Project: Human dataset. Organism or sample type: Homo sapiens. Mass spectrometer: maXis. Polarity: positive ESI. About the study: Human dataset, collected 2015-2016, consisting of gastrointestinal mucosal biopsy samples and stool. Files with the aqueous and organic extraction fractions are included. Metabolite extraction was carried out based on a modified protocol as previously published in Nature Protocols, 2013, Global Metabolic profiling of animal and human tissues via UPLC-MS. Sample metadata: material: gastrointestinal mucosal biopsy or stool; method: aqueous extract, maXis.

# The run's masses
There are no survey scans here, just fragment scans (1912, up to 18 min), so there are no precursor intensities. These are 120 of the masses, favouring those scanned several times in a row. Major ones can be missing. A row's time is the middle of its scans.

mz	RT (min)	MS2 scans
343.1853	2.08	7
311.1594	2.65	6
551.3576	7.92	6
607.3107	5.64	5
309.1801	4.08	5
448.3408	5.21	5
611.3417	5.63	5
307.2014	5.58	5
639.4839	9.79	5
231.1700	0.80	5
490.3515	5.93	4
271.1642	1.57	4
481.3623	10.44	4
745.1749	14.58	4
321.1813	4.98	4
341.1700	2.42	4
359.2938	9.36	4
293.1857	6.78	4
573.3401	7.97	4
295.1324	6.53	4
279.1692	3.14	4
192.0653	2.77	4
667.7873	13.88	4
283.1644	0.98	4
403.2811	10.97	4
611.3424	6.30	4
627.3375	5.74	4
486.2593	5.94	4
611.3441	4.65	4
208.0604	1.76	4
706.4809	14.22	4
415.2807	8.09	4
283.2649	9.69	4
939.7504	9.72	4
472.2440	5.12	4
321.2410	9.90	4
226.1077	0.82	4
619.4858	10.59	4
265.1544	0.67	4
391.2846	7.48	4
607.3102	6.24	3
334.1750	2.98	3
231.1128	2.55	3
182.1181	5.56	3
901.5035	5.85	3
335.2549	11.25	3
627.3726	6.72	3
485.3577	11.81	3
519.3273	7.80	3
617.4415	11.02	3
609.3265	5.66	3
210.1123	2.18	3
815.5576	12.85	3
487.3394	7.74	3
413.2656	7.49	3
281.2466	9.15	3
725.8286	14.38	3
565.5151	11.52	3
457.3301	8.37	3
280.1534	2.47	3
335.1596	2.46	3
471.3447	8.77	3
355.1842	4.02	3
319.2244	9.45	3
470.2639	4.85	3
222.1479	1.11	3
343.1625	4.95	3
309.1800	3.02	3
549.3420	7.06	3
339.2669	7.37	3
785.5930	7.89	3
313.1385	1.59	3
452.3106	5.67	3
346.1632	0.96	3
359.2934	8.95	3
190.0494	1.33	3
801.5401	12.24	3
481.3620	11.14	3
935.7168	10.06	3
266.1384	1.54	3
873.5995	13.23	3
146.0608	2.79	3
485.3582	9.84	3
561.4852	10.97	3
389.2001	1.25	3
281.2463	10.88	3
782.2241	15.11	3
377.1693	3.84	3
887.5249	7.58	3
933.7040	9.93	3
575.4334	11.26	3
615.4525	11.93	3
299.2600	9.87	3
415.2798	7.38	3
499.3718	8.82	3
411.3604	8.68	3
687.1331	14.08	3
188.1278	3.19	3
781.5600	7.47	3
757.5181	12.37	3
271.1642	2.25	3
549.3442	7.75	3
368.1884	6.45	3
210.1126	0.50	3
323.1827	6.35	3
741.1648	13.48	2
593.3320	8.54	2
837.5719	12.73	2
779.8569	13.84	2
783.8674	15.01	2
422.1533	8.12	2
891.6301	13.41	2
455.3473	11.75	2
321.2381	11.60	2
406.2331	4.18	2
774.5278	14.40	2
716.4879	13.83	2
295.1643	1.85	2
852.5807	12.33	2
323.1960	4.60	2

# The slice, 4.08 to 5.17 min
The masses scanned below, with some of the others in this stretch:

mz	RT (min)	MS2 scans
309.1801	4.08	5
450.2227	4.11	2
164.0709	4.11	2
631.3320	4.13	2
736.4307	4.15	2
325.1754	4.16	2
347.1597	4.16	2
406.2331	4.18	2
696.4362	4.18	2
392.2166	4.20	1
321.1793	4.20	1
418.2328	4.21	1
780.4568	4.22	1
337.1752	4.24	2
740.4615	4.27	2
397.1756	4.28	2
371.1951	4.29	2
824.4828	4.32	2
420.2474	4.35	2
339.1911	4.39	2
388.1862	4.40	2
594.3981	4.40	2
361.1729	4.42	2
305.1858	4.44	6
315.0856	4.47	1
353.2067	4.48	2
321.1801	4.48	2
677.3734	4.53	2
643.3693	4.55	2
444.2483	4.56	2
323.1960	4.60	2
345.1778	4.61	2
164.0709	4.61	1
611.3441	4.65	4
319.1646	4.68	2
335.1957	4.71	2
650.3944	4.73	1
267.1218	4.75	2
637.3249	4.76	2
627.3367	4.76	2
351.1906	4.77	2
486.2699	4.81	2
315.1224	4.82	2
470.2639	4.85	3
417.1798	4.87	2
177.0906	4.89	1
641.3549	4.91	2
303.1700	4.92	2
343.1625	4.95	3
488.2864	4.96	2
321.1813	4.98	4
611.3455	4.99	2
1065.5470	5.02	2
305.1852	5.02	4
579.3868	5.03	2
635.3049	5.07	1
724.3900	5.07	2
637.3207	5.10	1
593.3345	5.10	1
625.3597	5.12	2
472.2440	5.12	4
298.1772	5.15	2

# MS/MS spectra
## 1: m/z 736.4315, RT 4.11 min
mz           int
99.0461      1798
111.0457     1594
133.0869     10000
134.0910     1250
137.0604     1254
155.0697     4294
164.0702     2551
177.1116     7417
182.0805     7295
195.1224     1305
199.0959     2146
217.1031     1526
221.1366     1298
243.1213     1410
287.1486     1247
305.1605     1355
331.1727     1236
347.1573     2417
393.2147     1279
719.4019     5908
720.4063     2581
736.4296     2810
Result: Ion formula C32H66NO17+; adduct and structure open.
Peak assignments: 736.4296 C32H66NO17+ (precursor); 719.4019 C32H63O17+ (loss of NH3); 393.2147 C21H31NO6+•; 347.1573 C15H25NO8+•; 305.1605 C14H25O7+; 287.1486 C14H23O6+; 243.1213 C12H19O5+; 199.0959 C10H15O4+; 195.1224 C8H19O5+; 182.0805 C9H12NO3+; 177.1116 C8H17O4+; 164.0702 C9H10NO2+; 155.0697 C8H11O3+; 137.0604 C8H9O2+

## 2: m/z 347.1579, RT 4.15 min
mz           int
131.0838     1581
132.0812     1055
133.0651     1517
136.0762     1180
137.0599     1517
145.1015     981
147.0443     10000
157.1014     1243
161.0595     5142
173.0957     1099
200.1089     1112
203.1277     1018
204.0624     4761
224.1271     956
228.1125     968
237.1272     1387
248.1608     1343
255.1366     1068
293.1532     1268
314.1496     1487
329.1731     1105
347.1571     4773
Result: Small ions: 157.1014 C12H13+, 145.1015 C11H13+, 136.0762 C8H10NO+, 132.0812 C9H10N+.

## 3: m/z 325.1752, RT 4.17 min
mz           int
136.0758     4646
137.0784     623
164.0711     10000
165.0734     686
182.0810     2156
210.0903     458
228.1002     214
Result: C16H25N2O5+; most likely C16H24N2O5 as [M+H]+. No structure assigned. A better scan would help confirm this.
Peak assignments: 210.0903 C14H12NO+; 182.0810 C9H12NO3+; 164.0711 C9H10NO2+; 136.0758 C8H10NO+

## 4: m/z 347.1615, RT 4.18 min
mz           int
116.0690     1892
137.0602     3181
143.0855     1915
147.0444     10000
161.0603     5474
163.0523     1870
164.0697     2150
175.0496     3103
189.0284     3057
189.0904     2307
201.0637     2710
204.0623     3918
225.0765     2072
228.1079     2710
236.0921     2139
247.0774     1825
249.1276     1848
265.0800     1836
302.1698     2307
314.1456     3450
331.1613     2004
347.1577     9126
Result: Small ions: 143.0855 C11H11+.

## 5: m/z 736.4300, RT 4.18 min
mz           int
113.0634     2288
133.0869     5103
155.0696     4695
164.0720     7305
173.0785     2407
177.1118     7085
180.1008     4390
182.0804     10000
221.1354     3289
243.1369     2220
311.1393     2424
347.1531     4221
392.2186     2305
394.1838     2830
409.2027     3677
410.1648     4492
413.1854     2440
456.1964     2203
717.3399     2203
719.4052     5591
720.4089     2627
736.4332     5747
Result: Ion formula probably C32H66NO17+. A better scan would help confirm this.
Peak assignments: 736.4332 C32H66NO17+ (precursor); 719.4052 C32H63O17+ (loss of NH3); 392.2186 C22H32O6+•; 347.1531 C12H27O11+; 243.1369 C16H19O2+; 182.0804 C9H12NO3+; 180.1008 C10H14NO2+; 177.1118 C8H17O4+; 155.0696 C8H11O3+; 133.0869 C6H13O3+

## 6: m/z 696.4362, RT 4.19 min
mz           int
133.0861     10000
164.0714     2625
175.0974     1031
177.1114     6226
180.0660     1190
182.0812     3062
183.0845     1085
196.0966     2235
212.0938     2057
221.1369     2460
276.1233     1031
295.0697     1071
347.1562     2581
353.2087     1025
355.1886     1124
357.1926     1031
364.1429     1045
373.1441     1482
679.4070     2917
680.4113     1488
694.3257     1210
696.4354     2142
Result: Ion formula probably C30H66NO16+. Class: Organooxygen compounds.
Peak assignments: 696.4354 C30H66NO16+ (precursor); 679.4070 C30H63O16+ (loss of NH3); 364.1429 C11H26NO12+; 355.1886 C22H27O4+; 347.1562 C12H27O11+; 295.0697 C13H13NO7+•; 276.1233 C15H18NO4+; 196.0966 C10H14NO3+; 182.0812 C9H12NO3+; 180.0660 C9H10NO3+; 177.1114 C8H17O4+; 175.0974 C8H15O4+; 164.0714 C9H10NO2+; 133.0861 C6H13O3+

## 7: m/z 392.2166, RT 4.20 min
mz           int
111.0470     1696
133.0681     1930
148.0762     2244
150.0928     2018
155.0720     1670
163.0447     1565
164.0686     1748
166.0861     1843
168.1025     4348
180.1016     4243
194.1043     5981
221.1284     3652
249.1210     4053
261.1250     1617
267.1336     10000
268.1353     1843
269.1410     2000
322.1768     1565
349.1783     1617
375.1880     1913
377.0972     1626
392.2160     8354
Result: Ion formula probably C20H30N3O5+.
Peak assignments: 392.2160 C20H30N3O5+ (precursor); 322.1768 C16H24N3O4+ (loss of C4H6O); 267.1336 C13H19N2O4+; 261.1250 C17H15N3+•; 221.1284 C12H17N2O2+; 194.1043 C10H14N2O2+•; 180.1016 C10H14NO2+; 168.1025 C9H14NO2+; 166.0861 C9H12NO2+; 155.0720 C11H9N+•; 148.0762 C9H10NO+
Ranked candidates for C20H29N3O5 [M+H]+: O=C(CC1OC(CNC(=O)NC2CCCCC2)C(O)C1O)Nc1ccccc1 0.38; not listed 0.62

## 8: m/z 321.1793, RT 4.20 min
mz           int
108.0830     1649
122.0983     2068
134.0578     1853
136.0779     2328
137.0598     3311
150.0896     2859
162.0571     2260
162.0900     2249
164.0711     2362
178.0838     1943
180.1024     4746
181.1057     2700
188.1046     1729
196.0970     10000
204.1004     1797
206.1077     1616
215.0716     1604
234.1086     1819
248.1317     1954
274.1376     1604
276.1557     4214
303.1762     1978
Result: Ion formula probably C17H25N2O4+. A better scan would help confirm this.

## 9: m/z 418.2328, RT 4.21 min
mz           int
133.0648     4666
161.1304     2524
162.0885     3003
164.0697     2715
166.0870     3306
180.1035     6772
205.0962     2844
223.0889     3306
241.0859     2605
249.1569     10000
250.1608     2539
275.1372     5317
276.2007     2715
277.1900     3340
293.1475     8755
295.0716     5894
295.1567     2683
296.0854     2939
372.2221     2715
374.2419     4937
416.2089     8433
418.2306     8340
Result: Small ions: 166.0870 C9H12NO2+.

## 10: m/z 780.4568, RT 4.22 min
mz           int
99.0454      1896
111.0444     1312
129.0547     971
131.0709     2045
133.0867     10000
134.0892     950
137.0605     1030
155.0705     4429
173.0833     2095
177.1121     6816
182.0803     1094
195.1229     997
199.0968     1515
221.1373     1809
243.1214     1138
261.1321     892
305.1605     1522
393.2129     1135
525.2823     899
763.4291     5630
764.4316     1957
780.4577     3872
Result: Mass differences fit NH3 to 763.4291. Small ions: 155.0705 C8H11O3+, 137.0605 C8H9O2+, 133.0867 C6H13O3+, 131.0709 C6H11O3+, 111.0444 C6H7O2+.

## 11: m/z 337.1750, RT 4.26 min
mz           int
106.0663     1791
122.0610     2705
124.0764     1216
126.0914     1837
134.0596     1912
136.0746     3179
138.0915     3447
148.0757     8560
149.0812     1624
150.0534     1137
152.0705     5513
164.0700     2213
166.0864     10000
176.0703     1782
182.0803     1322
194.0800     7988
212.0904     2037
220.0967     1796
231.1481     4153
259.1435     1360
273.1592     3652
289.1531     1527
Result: Ion formula probably C17H25N2O5+.
Peak assignments: 289.1531 C16H21N2O3+ (loss of CH4O2); 273.1592 C16H21N2O2+ (loss of CH2O2 + H2O); 259.1435 C15H19N2O2+ (loss of C2H6O3); 231.1481 C14H19N2O+; 220.0967 C12H14NO3+; 212.0904 C10H14NO4+; 194.0800 C10H12NO3+; 182.0803 C9H12NO3+; 176.0703 C10H10NO2+; 166.0864 C9H12NO2+; 164.0700 C9H10NO2+; 152.0705 C8H10NO2+; 148.0757 C9H10NO+; 138.0915 C8H12NO+; 134.0596 C8H8NO+; 126.0914 C7H12NO+; 124.0764 C7H10NO+; 122.0610 C7H8NO+

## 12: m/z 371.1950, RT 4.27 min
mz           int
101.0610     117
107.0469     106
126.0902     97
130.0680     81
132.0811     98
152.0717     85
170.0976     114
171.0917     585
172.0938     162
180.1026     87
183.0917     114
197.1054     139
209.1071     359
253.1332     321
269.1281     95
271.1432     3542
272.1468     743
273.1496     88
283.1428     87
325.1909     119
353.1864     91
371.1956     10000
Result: C21H27N2O4+; most likely C21H26N2O4 as [M+H]+. No structure assigned.
Peak assignments: 371.1956 C21H27N2O4+ (precursor); 271.1432 C16H19N2O2+; 253.1332 C16H17N2O+; 209.1071 C14H13N2+; 171.0917 C11H11N2+

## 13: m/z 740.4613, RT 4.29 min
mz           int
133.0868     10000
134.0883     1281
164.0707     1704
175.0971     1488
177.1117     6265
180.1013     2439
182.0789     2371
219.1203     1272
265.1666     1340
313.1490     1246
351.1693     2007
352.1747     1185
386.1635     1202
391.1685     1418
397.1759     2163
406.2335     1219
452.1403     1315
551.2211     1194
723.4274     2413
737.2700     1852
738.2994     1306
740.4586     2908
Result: Ion formula probably C32H70NO17+.
Peak assignments: 740.4586 C32H70NO17+ (precursor); 406.2335 C23H34O6+•; 386.1635 C14H28NO11+; 352.1747 C18H26NO6+; 351.1693 C18H25NO6+•; 313.1490 C12H25O9+; 265.1666 C15H23NO3+•; 180.1013 C10H14NO2+; 177.1117 C8H17O4+; 175.0971 C8H15O4+; 164.0707 C9H10NO2+; 133.0868 C6H13O3+

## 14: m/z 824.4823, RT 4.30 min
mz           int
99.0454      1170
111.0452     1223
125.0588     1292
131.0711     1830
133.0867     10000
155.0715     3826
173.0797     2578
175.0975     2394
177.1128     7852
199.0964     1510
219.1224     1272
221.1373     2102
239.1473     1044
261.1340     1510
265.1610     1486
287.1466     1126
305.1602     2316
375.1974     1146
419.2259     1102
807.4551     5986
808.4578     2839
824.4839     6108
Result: Ion formula probably C36H74NO19+.
Peak assignments: 824.4839 C36H74NO19+ (precursor); 807.4551 C36H71O19+ (loss of NH3); 419.2259 C20H35O9+; 305.1602 C14H25O7+; 261.1340 C12H21O6+; 221.1373 C10H21O5+; 219.1224 C10H19O5+; 199.0964 C10H15O4+; 177.1128 C8H17O4+; 175.0975 C8H15O4+; 173.0797 C8H13O4+; 133.0867 C6H13O3+; 131.0711 C6H11O3+; 125.0588 C7H9O2+

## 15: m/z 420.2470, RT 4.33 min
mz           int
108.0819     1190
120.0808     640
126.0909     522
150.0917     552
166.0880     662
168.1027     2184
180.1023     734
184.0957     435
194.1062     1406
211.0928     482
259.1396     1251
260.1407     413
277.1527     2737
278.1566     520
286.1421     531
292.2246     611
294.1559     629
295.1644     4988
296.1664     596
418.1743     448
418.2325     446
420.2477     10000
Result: Small ions: 168.1027 C9H14NO2+, 150.0917 C9H12NO+, 120.0808 C8H10N+.

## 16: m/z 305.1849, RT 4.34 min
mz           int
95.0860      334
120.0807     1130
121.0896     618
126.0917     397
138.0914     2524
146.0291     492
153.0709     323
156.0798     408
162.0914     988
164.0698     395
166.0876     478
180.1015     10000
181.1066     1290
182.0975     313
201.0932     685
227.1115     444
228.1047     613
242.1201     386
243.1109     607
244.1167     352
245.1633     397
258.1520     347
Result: C17H25N2O3+; most likely C17H24N2O3 as [M+H]+. No structure assigned. A better scan would help confirm this.
Peak assignments: 180.1015 C10H14NO2+; 162.0914 C10H12NO+; 156.0798 C11H10N+; 138.0914 C8H12NO+; 120.0807 C8H10N+

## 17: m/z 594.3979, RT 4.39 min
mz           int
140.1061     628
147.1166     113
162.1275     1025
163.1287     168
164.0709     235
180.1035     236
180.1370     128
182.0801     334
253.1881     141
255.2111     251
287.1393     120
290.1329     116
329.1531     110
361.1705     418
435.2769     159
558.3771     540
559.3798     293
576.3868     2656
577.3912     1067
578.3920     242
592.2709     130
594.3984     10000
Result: C33H56NO8+; most likely C33H55NO8 as [M+H]+. No structure assigned. Class: Steroids and steroid derivatives.
Peak assignments: 594.3984 C33H56NO8+ (precursor); 576.3868 C33H54NO7+ (loss of H2O); 558.3771 C33H52NO6+ (loss of 2 H2O); 255.2111 C19H27+; 182.0801 C9H12NO3+; 164.0709 C9H10NO2+; 162.1275 C11H16N+; 147.1166 C11H15+; 140.1061 C8H14NO+

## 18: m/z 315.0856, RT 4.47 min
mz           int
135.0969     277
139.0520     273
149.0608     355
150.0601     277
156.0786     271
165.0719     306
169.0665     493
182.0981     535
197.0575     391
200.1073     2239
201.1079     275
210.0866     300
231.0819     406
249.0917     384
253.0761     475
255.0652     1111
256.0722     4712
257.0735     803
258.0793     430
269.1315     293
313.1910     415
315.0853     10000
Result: Ion formula C17H15O6+; adduct and structure open.
Peak assignments: 315.0853 C17H15O6+ (precursor); 256.0722 C15H12O4+•; 255.0652 C15H11O4+ (loss of C2H4O2)

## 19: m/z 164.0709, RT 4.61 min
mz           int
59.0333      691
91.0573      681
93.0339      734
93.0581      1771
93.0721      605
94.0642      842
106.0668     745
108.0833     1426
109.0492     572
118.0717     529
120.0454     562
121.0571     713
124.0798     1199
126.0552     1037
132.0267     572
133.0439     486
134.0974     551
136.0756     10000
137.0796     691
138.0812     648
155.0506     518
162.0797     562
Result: Ion formula probably C9H10NO2+.
Peak assignments: 136.0756 C8H10NO+ (loss of CO); 126.0552 C6H8NO2+ (loss of C3H2); 93.0581 C6H7N+•; 93.0339 C6H5O+ (loss of C3H5NO)

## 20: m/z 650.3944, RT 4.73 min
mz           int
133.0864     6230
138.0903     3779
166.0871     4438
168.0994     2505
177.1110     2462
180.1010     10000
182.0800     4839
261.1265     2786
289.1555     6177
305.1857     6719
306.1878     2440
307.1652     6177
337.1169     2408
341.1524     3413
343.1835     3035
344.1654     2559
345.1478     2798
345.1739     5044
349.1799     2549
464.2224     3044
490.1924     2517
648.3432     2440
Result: Small ions: 166.0871 C9H12NO2+, 133.0864 C6H13O3+.

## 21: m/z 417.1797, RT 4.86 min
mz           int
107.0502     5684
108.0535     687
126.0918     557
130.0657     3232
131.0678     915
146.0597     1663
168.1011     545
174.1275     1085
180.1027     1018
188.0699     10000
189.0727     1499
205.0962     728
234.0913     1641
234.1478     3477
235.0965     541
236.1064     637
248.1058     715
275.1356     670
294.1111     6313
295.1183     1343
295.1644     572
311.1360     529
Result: C25H25N2O4+; most likely C25H24N2O4 as [M+H]+. No structure assigned.
Peak assignments: 294.1111 C18H16NO3+; 248.1058 C17H14NO+; 236.1064 C16H14NO+; 234.0913 C16H12NO+; 205.0962 C11H13N2O2+; 188.0699 C11H10NO2+; 180.1027 C10H14NO2+; 174.1275 C12H16N+; 168.1011 C9H14NO2+; 146.0597 C9H8NO+; 130.0657 C9H8N+; 126.0918 C7H12NO+

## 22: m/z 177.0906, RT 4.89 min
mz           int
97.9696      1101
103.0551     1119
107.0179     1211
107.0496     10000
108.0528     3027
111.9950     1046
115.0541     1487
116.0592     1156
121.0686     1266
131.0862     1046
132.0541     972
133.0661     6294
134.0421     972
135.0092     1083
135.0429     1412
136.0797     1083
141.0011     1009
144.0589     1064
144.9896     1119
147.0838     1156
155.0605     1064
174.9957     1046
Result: Ion formula C11H13O2+; adduct and structure open.

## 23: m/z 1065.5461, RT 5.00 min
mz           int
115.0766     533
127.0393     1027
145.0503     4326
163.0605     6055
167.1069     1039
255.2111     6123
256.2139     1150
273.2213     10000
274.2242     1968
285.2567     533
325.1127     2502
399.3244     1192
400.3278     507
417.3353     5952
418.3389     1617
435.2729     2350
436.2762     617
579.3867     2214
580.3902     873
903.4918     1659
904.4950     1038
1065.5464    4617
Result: Ion formula C51H85O23+; adduct and structure open. Class: Steroids and steroid derivatives.
Peak assignments: 1065.5464 C51H85O23+ (precursor); 903.4918 C45H75O18+; 435.2729 C25H39O6+; 417.3353 C27H45O3+; 399.3244 C27H43O2+; 325.1127 C12H21O10+; 285.2567 C21H33+; 273.2213 C19H29O+; 255.2111 C19H27+; 167.1069 C10H15O2+; 163.0605 C6H11O5+; 145.0503 C6H9O4+; 127.0393 C6H7O3+

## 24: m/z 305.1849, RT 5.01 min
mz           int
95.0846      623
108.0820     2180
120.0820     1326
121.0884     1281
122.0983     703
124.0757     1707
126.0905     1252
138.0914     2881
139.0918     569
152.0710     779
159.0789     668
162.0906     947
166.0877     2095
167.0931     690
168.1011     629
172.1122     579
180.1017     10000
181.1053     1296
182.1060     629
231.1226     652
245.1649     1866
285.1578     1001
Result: Ion formula C17H25N2O3+; adduct and structure open.
Peak assignments: 245.1649 C15H21N2O+ (loss of C2H4O2); 180.1017 C10H14NO2+; 172.1122 C12H14N+; 168.1011 C9H14NO2+; 162.0906 C10H12NO+; 152.0710 C8H10NO2+; 138.0914 C8H12NO+; 126.0905 C7H12NO+; 124.0757 C7H10NO+; 121.0884 C8H11N+•; 95.0846 C7H11+

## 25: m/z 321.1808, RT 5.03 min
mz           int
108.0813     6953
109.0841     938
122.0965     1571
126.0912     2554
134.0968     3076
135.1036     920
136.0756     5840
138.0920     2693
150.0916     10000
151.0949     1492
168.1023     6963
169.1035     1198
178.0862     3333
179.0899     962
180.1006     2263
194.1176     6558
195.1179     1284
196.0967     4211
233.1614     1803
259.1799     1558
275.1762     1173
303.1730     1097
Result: C17H25N2O4+; most likely C17H24N2O4 as [M+H]+. No structure assigned.
Peak assignments: 275.1762 C16H23N2O2+ (loss of CH2O2); 259.1799 C16H23N2O+ (loss of CH2O3); 196.0967 C10H14NO3+; 195.1179 C15H15+; 194.1176 C11H16NO2+; 178.0862 C10H12NO2+; 168.1023 C9H14NO2+; 150.0916 C9H12NO+; 138.0920 C8H12NO+; 136.0756 C8H10NO+; 134.0968 C9H12N+; 126.0912 C7H12NO+; 122.0965 C8H12N+; 108.0813 C7H10N+

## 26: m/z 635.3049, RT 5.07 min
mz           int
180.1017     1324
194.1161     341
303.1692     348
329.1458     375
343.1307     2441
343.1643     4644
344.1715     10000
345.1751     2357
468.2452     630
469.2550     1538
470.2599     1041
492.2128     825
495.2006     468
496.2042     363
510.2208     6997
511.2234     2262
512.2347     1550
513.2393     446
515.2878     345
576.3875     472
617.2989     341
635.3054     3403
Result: C34H43N4O8+; most likely C34H42N4O8 as [M+H]+. No structure assigned. Class: Tetrapyrroles and derivatives.
Peak assignments: 635.3054 C34H43N4O8+ (precursor); 510.2208 C27H32N3O7+; 495.2006 C28H31O8+; 492.2128 C27H30N3O6+; 470.2599 C33H32N3+; 469.2550 C23H37N2O8+; 468.2452 C33H30N3+; 344.1715 C16H26NO7+; 343.1643 C19H23N2O4+; 180.1017 C10H14NO2+

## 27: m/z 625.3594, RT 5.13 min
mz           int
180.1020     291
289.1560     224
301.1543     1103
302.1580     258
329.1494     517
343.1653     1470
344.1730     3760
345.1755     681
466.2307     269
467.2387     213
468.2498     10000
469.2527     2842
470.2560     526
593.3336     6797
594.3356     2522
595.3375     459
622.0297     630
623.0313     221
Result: C34H49N4O7+; most likely C34H48N4O7 as [M+H]+. No structure assigned. Class: Tetrapyrroles and derivatives.
Peak assignments: 593.3336 C33H45N4O6+ (loss of CH4O); 468.2498 C26H34N3O5+; 344.1730 C19H24N2O4+•; 343.1653 C19H23N2O4+; 329.1494 C18H21N2O4+; 301.1543 C17H21N2O3+

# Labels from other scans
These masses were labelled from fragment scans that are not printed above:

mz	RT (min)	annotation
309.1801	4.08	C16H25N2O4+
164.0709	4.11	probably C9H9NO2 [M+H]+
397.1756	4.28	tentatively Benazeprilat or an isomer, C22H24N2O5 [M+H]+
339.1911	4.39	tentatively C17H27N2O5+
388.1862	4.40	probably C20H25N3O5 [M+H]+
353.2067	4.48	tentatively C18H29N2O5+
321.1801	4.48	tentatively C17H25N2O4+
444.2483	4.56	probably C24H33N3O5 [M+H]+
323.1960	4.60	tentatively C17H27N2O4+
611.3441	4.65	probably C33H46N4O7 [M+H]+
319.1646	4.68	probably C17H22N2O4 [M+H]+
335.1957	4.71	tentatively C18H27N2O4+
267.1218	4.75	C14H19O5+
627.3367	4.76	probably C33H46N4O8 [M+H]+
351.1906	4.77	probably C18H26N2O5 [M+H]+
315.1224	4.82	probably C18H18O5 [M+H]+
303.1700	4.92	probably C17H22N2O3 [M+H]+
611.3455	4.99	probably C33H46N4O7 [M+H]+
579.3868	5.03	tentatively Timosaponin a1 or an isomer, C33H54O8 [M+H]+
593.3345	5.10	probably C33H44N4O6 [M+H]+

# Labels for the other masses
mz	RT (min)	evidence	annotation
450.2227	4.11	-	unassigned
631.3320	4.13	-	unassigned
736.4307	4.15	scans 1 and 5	C32H66NO17+, in a PEG-type series, so probably a contaminant
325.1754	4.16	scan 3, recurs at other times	probably C16H24N2O5 [M+H]+ (perhaps background, or a peak's tail)
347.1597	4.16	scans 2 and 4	unassigned
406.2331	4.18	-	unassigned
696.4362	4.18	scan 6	tentatively C30H66NO16+, in a PEG-type series, so probably a contaminant
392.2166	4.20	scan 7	tentatively C20H30N3O5+
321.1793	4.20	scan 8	tentatively C17H25N2O4+
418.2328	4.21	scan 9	unassigned
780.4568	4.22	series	likely an ethoxylated polymer, in a series with steps of C2H4O
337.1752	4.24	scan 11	tentatively C17H25N2O5+
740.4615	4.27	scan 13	tentatively C32H70NO17+, in a PEG-type series, so probably a contaminant
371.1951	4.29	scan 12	probably C21H26N2O4 [M+H]+
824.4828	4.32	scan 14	tentatively C36H74NO19+, in a PEG-type series, so probably a contaminant
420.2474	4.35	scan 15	unassigned
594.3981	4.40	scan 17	probably C33H55NO8 [M+H]+
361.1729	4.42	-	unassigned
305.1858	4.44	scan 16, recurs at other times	probably C17H24N2O3 [M+H]+ (perhaps background, or a peak's tail)
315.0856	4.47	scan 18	C17H15O6+
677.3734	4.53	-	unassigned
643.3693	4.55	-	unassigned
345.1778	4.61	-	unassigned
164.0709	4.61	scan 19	tentatively C9H10NO2+
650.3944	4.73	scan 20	unassigned
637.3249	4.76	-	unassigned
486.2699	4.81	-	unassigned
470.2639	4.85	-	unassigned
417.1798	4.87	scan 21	probably C25H24N2O4 [M+H]+
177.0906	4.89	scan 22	probably C11H13O2+
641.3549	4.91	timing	probably [2M+H]+ of the molecule that gives 321.1813 (C17H24N2O4)
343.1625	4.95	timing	probably [M+Na]+ of the molecule that gives 321.1813 (C17H24N2O4)
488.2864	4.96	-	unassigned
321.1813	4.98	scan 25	probably C17H24N2O4 [M+H]+
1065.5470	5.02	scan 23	C51H85O23+
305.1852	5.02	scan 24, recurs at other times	C17H25N2O3+ (perhaps background, or a peak's tail)
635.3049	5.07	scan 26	probably C34H42N4O8 [M+H]+
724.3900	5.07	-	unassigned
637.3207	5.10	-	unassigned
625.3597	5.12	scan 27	probably C34H48N4O7 [M+H]+
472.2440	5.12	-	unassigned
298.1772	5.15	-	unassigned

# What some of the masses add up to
- At 4.98 min, 3 masses probably come from one molecule, C17H24N2O4: 321.1813 [M+H]+, 343.1625 [M+Na]+ and 641.3549 [2M+H]+.